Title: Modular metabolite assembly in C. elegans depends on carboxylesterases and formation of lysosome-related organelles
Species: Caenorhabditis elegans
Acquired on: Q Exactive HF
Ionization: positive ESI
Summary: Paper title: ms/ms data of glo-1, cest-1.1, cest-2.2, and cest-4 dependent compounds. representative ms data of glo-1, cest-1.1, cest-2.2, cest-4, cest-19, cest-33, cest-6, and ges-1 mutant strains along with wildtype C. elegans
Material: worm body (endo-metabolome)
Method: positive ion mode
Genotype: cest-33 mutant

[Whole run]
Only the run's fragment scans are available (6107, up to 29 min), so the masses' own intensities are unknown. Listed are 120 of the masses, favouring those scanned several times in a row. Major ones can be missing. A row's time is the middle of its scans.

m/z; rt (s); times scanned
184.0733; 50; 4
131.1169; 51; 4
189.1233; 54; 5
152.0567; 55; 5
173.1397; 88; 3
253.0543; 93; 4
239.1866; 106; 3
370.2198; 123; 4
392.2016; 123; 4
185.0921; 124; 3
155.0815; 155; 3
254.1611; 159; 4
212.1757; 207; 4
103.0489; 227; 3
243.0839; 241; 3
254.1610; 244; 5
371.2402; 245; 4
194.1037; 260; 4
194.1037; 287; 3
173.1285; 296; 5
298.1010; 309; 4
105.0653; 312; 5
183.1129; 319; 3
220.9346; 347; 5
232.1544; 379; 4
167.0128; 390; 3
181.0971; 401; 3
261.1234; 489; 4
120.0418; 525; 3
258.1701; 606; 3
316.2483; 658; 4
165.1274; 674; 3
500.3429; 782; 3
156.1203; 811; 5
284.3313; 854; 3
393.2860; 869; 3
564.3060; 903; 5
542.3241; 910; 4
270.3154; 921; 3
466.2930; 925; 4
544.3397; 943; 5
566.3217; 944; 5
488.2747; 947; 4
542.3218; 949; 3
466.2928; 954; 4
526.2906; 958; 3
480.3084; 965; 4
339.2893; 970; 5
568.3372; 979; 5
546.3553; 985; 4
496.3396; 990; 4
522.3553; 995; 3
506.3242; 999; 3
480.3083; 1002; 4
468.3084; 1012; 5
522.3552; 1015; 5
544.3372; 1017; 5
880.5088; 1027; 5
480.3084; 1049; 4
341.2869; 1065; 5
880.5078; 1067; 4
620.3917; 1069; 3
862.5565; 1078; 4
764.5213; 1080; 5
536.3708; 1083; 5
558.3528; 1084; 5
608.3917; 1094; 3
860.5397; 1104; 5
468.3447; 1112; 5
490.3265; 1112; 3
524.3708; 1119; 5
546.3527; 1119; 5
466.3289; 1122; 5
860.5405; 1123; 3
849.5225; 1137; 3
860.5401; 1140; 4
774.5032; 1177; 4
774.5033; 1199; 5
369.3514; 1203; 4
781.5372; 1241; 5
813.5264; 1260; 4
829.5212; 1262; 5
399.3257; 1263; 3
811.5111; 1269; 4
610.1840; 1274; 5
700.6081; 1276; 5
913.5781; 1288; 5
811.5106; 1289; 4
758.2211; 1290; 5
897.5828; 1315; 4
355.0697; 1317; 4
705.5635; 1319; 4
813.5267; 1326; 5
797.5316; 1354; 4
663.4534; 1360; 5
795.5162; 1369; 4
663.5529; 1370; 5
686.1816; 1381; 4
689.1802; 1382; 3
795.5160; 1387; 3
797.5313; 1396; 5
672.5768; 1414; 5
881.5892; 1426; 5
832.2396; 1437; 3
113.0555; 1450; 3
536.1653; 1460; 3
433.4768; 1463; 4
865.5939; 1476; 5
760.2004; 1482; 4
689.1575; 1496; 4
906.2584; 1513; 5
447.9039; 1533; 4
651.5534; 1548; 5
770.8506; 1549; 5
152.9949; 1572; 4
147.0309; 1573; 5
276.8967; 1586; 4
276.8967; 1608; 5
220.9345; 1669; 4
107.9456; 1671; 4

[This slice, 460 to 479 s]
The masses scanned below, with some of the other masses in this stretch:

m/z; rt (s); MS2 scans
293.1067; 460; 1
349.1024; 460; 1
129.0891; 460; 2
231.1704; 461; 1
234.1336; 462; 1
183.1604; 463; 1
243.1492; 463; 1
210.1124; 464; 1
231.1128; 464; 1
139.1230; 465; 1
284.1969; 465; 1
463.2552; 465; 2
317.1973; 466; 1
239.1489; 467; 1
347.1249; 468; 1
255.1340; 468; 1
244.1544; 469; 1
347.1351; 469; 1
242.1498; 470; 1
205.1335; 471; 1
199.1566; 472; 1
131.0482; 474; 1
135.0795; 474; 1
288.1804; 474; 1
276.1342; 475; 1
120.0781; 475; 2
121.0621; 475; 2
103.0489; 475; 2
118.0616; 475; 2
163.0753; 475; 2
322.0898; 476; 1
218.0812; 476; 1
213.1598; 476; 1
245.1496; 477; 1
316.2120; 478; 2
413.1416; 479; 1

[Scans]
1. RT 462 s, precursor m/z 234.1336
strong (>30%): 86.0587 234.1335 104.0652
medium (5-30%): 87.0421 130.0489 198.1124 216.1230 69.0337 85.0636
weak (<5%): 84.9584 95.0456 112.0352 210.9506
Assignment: [M+H]+ of C10H19NO5; a weak lead is Hopantenic acid, CC(C)(CO)C(O)C(=O)NCCCC(=O)O or something close to it. This scan alone may not settle the call.
Candidates for C10H19NO5 [M+H]+, with the chance of each:
  Hopantenic acid, CC(C)(CO)C(O)C(=O)NCCCC(=O)O: 0.32
  CC(CNC(=O)C(O)C(C)(C)CO)C(=O)O: 0.26
  CC(CC(=O)O)NC(=O)C(O)C(C)(C)CO: 0.03
  something else: 0.39
Peaks:
  69.0337: C4H5O+
  85.0636: C5H9O+
  86.0587: C4H8NO+
  130.0489: C5H8NO3+
  198.1124: C10H16NO3+ (loss of 2 H2O)
  216.1230: C10H18NO4+ (loss of H2O)
  234.1335: precursor

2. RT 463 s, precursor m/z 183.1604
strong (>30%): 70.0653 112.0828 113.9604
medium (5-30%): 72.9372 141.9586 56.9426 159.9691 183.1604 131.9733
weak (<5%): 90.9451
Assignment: Best ion formula, uncertain: C9H19N4+. The call may need more than this one scan.
Peaks:
  70.0653: C4H8N+
  183.1604: precursor

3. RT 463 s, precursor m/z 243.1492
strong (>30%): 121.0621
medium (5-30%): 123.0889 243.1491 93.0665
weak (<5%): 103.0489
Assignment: Best ion formula, uncertain: C15H19N2O+. The call may need more than this one scan. Some main peaks are unassigned, so the spectrum may be mixed.

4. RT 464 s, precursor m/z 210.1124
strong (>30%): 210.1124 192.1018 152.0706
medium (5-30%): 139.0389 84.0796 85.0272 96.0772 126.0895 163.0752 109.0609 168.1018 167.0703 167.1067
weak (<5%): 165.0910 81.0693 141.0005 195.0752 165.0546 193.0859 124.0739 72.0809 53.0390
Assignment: Ion C11H16NO3+, likely [M+H]+ of C11H15NO3; structure open. Class: Pyrans.
Peaks:
  53.0390: C4H5+
  72.0809: C4H10N+
  81.0693: C6H9+
  84.0796: C5H10N+
  85.0272: C4H5O2+
  139.0389: C7H7O3+ (loss of C4H9N)
  152.0706: C8H10NO2+ (loss of C3H6O)
  163.0752: C10H11O2+ (loss of CH5NO)
  165.0546: C9H9O3+ (loss of C2H7N)
  165.0910: C10H13O2+ (loss of CH3NO)
  167.0703: C9H11O3+ (loss of C2H5N)
  167.1067: C10H15O2+ (loss of HNCO)
  168.1018: C9H14NO2+ (loss of C2H2O)
  192.1018: C11H14NO2+ (loss of H2O)
  193.0859: C11H13O3+ (loss of NH3)
  210.1124: precursor

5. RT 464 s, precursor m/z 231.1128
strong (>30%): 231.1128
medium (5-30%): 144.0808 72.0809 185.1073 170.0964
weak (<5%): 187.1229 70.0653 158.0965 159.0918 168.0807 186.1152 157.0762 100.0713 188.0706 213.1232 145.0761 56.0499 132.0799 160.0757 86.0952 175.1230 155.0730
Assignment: Ion C13H15N2O2+, likely [M+H]+ of C13H14N2O2; structure open.
Candidates for C13H14N2O2 [M+H]+, with the chance of each:
  Tetrahydroharman-3-carboxylic acid, CC1NC(C(=O)O)Cc2c1[nH]c1ccccc21: 0.25
  CC1(C(=O)O)NCCC2C1=Nc1ccccc12: 0.11
  O=C(O)C1CCCN1c1c[nH]c2ccccc12 (in silico): 0.04
  something else: 0.60
Peaks:
  56.0499: C3H6N+
  70.0653: C4H8N+
  72.0809: C4H10N+
  132.0799: C9H10N+ (loss of C4H5NO2)
  144.0808: C10H10N+ (loss of C3H5NO2)
  145.0761: C9H9N2+ (loss of C4H6O2)
  155.0730: C11H9N+•
  157.0762: C10H9N2+ (loss of C3H6O2)
  158.0965: C11H12N+ (loss of C2H3NO2)
  159.0918: C10H11N2+ (loss of C3H4O2)
  160.0757: C10H10NO+ (loss of C3H5NO)
  168.0807: C12H10N+ (loss of CH5NO2)
  170.0964: C12H12N+ (loss of CH3NO2)
  175.1230: C11H15N2+ (loss of C2O2)
  185.1073: C12H13N2+ (loss of CH2O2)
  186.1152: C12H14N2+•
  187.1229: C12H15N2+ (loss of CO2)
  188.0706: C11H10NO2+ (loss of C2H5N)
  231.1128: precursor

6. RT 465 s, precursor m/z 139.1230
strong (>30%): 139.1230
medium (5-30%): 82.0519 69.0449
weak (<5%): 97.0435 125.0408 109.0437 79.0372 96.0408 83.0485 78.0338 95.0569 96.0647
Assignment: Ion C8H15N2+, likely [M+H]+ of C8H14N2; structure open.
Candidates for C8H14N2 [M+H]+, with the chance of each:
  2-(2-methylbutyl)-1H-imidazole, CCC(C)Cc1ncc[nH]1: 0.09
  1-pentylimidazole, CCCCCn1ccnc1: 0.03
  something else: 0.88
Peaks:
  69.0449: C3H5N2+ (loss of C5H10)
  139.1230: precursor

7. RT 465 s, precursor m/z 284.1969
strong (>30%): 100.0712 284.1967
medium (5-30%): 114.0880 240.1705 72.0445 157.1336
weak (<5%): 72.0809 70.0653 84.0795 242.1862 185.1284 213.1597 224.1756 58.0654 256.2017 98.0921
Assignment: Best ion formula, uncertain: C14H26N3O3+. This ion alone may not settle the call. Some main peaks are unassigned, so the spectrum may be mixed.

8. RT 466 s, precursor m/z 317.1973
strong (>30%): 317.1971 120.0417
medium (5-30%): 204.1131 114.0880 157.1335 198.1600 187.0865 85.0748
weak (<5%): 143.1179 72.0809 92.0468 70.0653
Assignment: Best ion formula, uncertain: C17H25N4O2+.
Candidates for C17H24N4O2 [M+H]+, with the chance of each:
  CC(=O)NCCCCN1CCCN2C(=O)c3ccccc3NC12 (in silico): 0.16
  something else: 0.84
Peaks:
  72.0809: C4H10N+
  85.0748: C4H9N2+
  120.0417: C5H4N4+•
  143.1179: C7H15N2O+
  157.1335: C8H17N2O+
  187.0865: C11H11N2O+
  198.1600: C10H20N3O+
  317.1971: precursor

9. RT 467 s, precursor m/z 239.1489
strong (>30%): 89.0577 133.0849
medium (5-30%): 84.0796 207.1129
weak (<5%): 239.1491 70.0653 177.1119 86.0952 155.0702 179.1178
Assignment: Best ion formula, uncertain: C10H23O6+. The call may need more than this one scan. Some main peaks are unassigned, so the spectrum may be mixed.

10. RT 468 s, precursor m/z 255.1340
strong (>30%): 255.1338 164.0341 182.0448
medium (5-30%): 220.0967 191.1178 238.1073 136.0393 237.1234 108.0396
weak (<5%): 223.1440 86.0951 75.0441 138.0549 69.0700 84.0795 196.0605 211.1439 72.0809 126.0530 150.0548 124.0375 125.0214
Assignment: Composition C12H19N2O4+; not identified further.
Peaks:
  69.0700: C5H9+
  72.0809: C4H10N+
  75.0441: C3H7O2+
  84.0795: C5H10N+
  86.0951: C5H12N+
  136.0393: C7H6NO2+
  138.0549: C7H8NO2+
  150.0548: C8H8NO2+
  182.0448: C8H8NO4+ (loss of C4H11N)
  191.1178: C11H15N2O+ (loss of CH2O2 + H2O)
  211.1439: C11H19N2O2+ (loss of CO2)
  220.0967: C12H14NO3+ (loss of H2O + NH3)
  255.1338: precursor

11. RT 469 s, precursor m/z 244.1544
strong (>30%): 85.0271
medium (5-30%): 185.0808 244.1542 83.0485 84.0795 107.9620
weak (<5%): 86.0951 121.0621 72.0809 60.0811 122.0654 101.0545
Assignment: Lipid: CAR 5:1 (C12H21NO4, [M+H]+).
Peaks:
  60.0811: C3H10N+
  72.0809: C4H10N+
  83.0485: C5H7O+
  84.0795: C5H10N+
  85.0271: C4H5O2+
  86.0951: C5H12N+
  185.0808: C9H13O4+ (loss of C3H9N)
  244.1542: precursor

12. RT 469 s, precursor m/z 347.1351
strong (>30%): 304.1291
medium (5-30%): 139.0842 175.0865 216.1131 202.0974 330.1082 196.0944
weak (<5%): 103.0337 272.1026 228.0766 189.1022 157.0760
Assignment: Composition C16H19N4O5+; not identified further.

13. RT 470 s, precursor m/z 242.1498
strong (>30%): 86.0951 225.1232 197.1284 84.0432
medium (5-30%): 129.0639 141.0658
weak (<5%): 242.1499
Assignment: [M+H]+ of C11H19N3O3; a weak lead is CC(C)CC1NC(=O)C(CCC(N)=O)NC1=O or something close to it.
Peaks:
  84.0432: C4H6NO+
  86.0951: C5H12N+
  141.0658: C6H9N2O2+
  197.1284: C10H17N2O2+ (loss of CH3NO)
  225.1232: C11H17N2O3+ (loss of NH3)
  242.1499: precursor

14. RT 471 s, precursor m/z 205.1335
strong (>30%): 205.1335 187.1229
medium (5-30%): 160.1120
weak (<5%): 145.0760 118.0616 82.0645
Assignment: Ion C12H17N2O+, likely [M+H]+ of C12H16N2O; structure open.
Candidates for C12H16N2O [M+H]+, with the chance of each:
  phenyl(4,5,6,7-tetrahydro-1H-1,3-diazepin-2-yl)methanol, OC(C1=NCCCCN1)c1ccccc1: 0.35
  1-hydroxy-4,4-dimethyl-3-phenylpyrrolidin-2-imine, CC1(C)CN(O)C(=N)C1c1ccccc1: 0.04
  N=C(C(O)c1ccccc1)N1CCCC1 (in silico): 0.03
  something else: 0.58
Peaks:
  145.0760: C9H9N2+ (loss of C3H8O)
  160.1120: C11H14N+ (loss of CH3NO)
  187.1229: C12H15N2+ (loss of H2O)
  205.1335: precursor

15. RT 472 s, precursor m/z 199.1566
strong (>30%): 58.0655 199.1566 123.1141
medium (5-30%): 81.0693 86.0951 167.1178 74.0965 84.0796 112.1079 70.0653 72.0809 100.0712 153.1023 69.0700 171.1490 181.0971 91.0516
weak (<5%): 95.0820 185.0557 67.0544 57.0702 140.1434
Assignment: Fragments with one fitting formula: 74.0965 C4H12N+, 72.0809 C4H10N+, 70.0653 C4H8N+.

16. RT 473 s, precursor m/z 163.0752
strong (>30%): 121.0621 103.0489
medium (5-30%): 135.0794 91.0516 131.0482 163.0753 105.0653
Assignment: Best ion formula, uncertain: C10H11O2+. The call may need more than this one scan. Some main peaks are unassigned, so the spectrum may be mixed.

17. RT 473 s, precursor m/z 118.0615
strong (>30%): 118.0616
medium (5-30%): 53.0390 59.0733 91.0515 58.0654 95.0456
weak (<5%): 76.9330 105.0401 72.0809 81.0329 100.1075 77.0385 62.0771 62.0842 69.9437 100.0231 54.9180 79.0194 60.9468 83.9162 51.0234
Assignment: Best ion formula, uncertain: C3H8N3O2+. Possibly formed in the source.

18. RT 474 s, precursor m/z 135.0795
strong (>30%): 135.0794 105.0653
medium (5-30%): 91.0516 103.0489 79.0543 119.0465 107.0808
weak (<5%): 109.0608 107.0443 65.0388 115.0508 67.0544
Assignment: Fragments with one fitting formula: 79.0543 C6H7+.

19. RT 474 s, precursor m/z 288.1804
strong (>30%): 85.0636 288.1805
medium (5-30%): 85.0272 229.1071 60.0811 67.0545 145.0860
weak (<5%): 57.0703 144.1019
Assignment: Best ion formula, uncertain: C14H26NO5+. The call may need more than this one scan.
Peaks:
  57.0703: C4H9+
  60.0811: C3H10N+
  67.0545: C5H7+
  85.0272: C4H5O2+
  85.0636: C5H9O+
  145.0860: C7H13O3+
  288.1805: precursor

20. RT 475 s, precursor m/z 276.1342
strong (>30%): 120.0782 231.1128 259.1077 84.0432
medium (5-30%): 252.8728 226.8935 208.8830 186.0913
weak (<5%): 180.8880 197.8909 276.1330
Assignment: Composition C14H18N3O3+; not identified further. Class: Carboxylic acids and derivatives.
Peaks:
  84.0432: C4H6NO+
  186.0913: C12H12NO+ (loss of C2H6N2O2)
  276.1330: precursor

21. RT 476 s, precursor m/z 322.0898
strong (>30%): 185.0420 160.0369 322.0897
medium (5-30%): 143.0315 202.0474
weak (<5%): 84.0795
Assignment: Ion C13H17NNaO7+, likely [M+Na]+ of C13H17NO7; structure open.
Candidates for C13H17NO7 [M+Na]+, with the chance of each:
  anthraniloyl-O-glucose, Nc1ccccc1C(=O)OC1OC(CO)C(O)C(O)C1O: 0.20
  O=C(O)c1ccccc1NC1OC(CO)C(O)C(O)C1O: 0.07
  something else: 0.73
Peaks:
  84.0795: C5H10N+
  143.0315: C4H8NaO4+
  160.0369: C7H7NNaO2+
  185.0420: C6H10NaO5+
  202.0474: C9H9NNaO3+
  322.0897: precursor

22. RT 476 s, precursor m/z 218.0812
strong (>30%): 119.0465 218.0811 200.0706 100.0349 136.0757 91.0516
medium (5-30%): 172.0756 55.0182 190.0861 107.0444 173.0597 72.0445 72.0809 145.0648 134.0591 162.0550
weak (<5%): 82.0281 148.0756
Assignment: Composition C12H12NO3+; not identified further.

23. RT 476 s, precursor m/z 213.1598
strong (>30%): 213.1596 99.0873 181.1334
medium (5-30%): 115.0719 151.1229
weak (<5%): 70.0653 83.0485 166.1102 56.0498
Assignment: Ion C11H21N2O2+, likely [M+H]+ of C11H20N2O2; structure open.

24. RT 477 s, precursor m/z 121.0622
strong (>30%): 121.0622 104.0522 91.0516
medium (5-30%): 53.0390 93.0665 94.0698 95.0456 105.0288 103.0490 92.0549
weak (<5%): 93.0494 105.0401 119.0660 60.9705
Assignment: Best ion formula, uncertain: C6H10NaO+. This ion alone may not settle the call.
Peaks:
  53.0390: C4H5+ (loss of C2H5NaO)
  95.0456: C4H8NaO+ (loss of C2H2)
  121.0622: precursor

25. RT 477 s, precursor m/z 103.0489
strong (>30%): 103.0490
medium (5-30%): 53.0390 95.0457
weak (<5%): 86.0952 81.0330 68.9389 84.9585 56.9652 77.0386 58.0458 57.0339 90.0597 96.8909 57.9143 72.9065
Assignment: Not annotated.

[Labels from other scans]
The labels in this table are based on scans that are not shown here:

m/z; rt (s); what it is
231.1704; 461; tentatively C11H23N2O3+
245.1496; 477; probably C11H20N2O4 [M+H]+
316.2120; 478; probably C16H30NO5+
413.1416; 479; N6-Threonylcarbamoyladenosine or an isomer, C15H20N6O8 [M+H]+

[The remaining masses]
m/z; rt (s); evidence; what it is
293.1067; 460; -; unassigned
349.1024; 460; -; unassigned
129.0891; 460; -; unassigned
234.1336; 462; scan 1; tentatively Hopantenic acid or an isomer, C10H19NO5 [M+H]+
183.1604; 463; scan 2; tentatively C9H19N4+
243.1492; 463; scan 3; tentatively C15H19N2O+ (the spectrum may be mixed)
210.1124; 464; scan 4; probably C11H15NO3 [M+H]+
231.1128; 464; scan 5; probably C13H14N2O2 [M+H]+
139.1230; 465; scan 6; probably C8H14N2 [M+H]+
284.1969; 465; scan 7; tentatively C14H26N3O3+ (the spectrum may be mixed)
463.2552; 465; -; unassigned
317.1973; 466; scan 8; tentatively C17H25N4O2+
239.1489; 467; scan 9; tentatively C10H23O6+ (the spectrum may be mixed)
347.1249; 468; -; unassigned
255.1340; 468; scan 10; C12H19N2O4+
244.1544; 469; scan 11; CAR 5:1, C12H21NO4 [M+H]+
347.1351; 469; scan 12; probably C16H19N4O5+
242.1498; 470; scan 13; tentatively CC(C)CC1NC(=O)C(CCC(N)=O)NC1=O or an isomer, C11H19N3O3 [M+H]+
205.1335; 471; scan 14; probably C12H16N2O [M+H]+
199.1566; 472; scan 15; unassigned
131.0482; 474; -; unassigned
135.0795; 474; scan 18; unassigned
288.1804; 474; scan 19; tentatively C14H26NO5+
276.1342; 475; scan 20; C14H18N3O3+
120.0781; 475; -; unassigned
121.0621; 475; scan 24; tentatively C6H10NaO+
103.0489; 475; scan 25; unassigned
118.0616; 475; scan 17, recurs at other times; tentatively C3H8N3O2+ (perhaps background, or a peak's tail)
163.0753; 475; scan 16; tentatively C10H11O2+ (the spectrum may be mixed)
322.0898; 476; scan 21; probably C13H17NO7 [M+Na]+
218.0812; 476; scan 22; probably C12H12NO3+
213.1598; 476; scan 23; probably C11H20N2O2 [M+H]+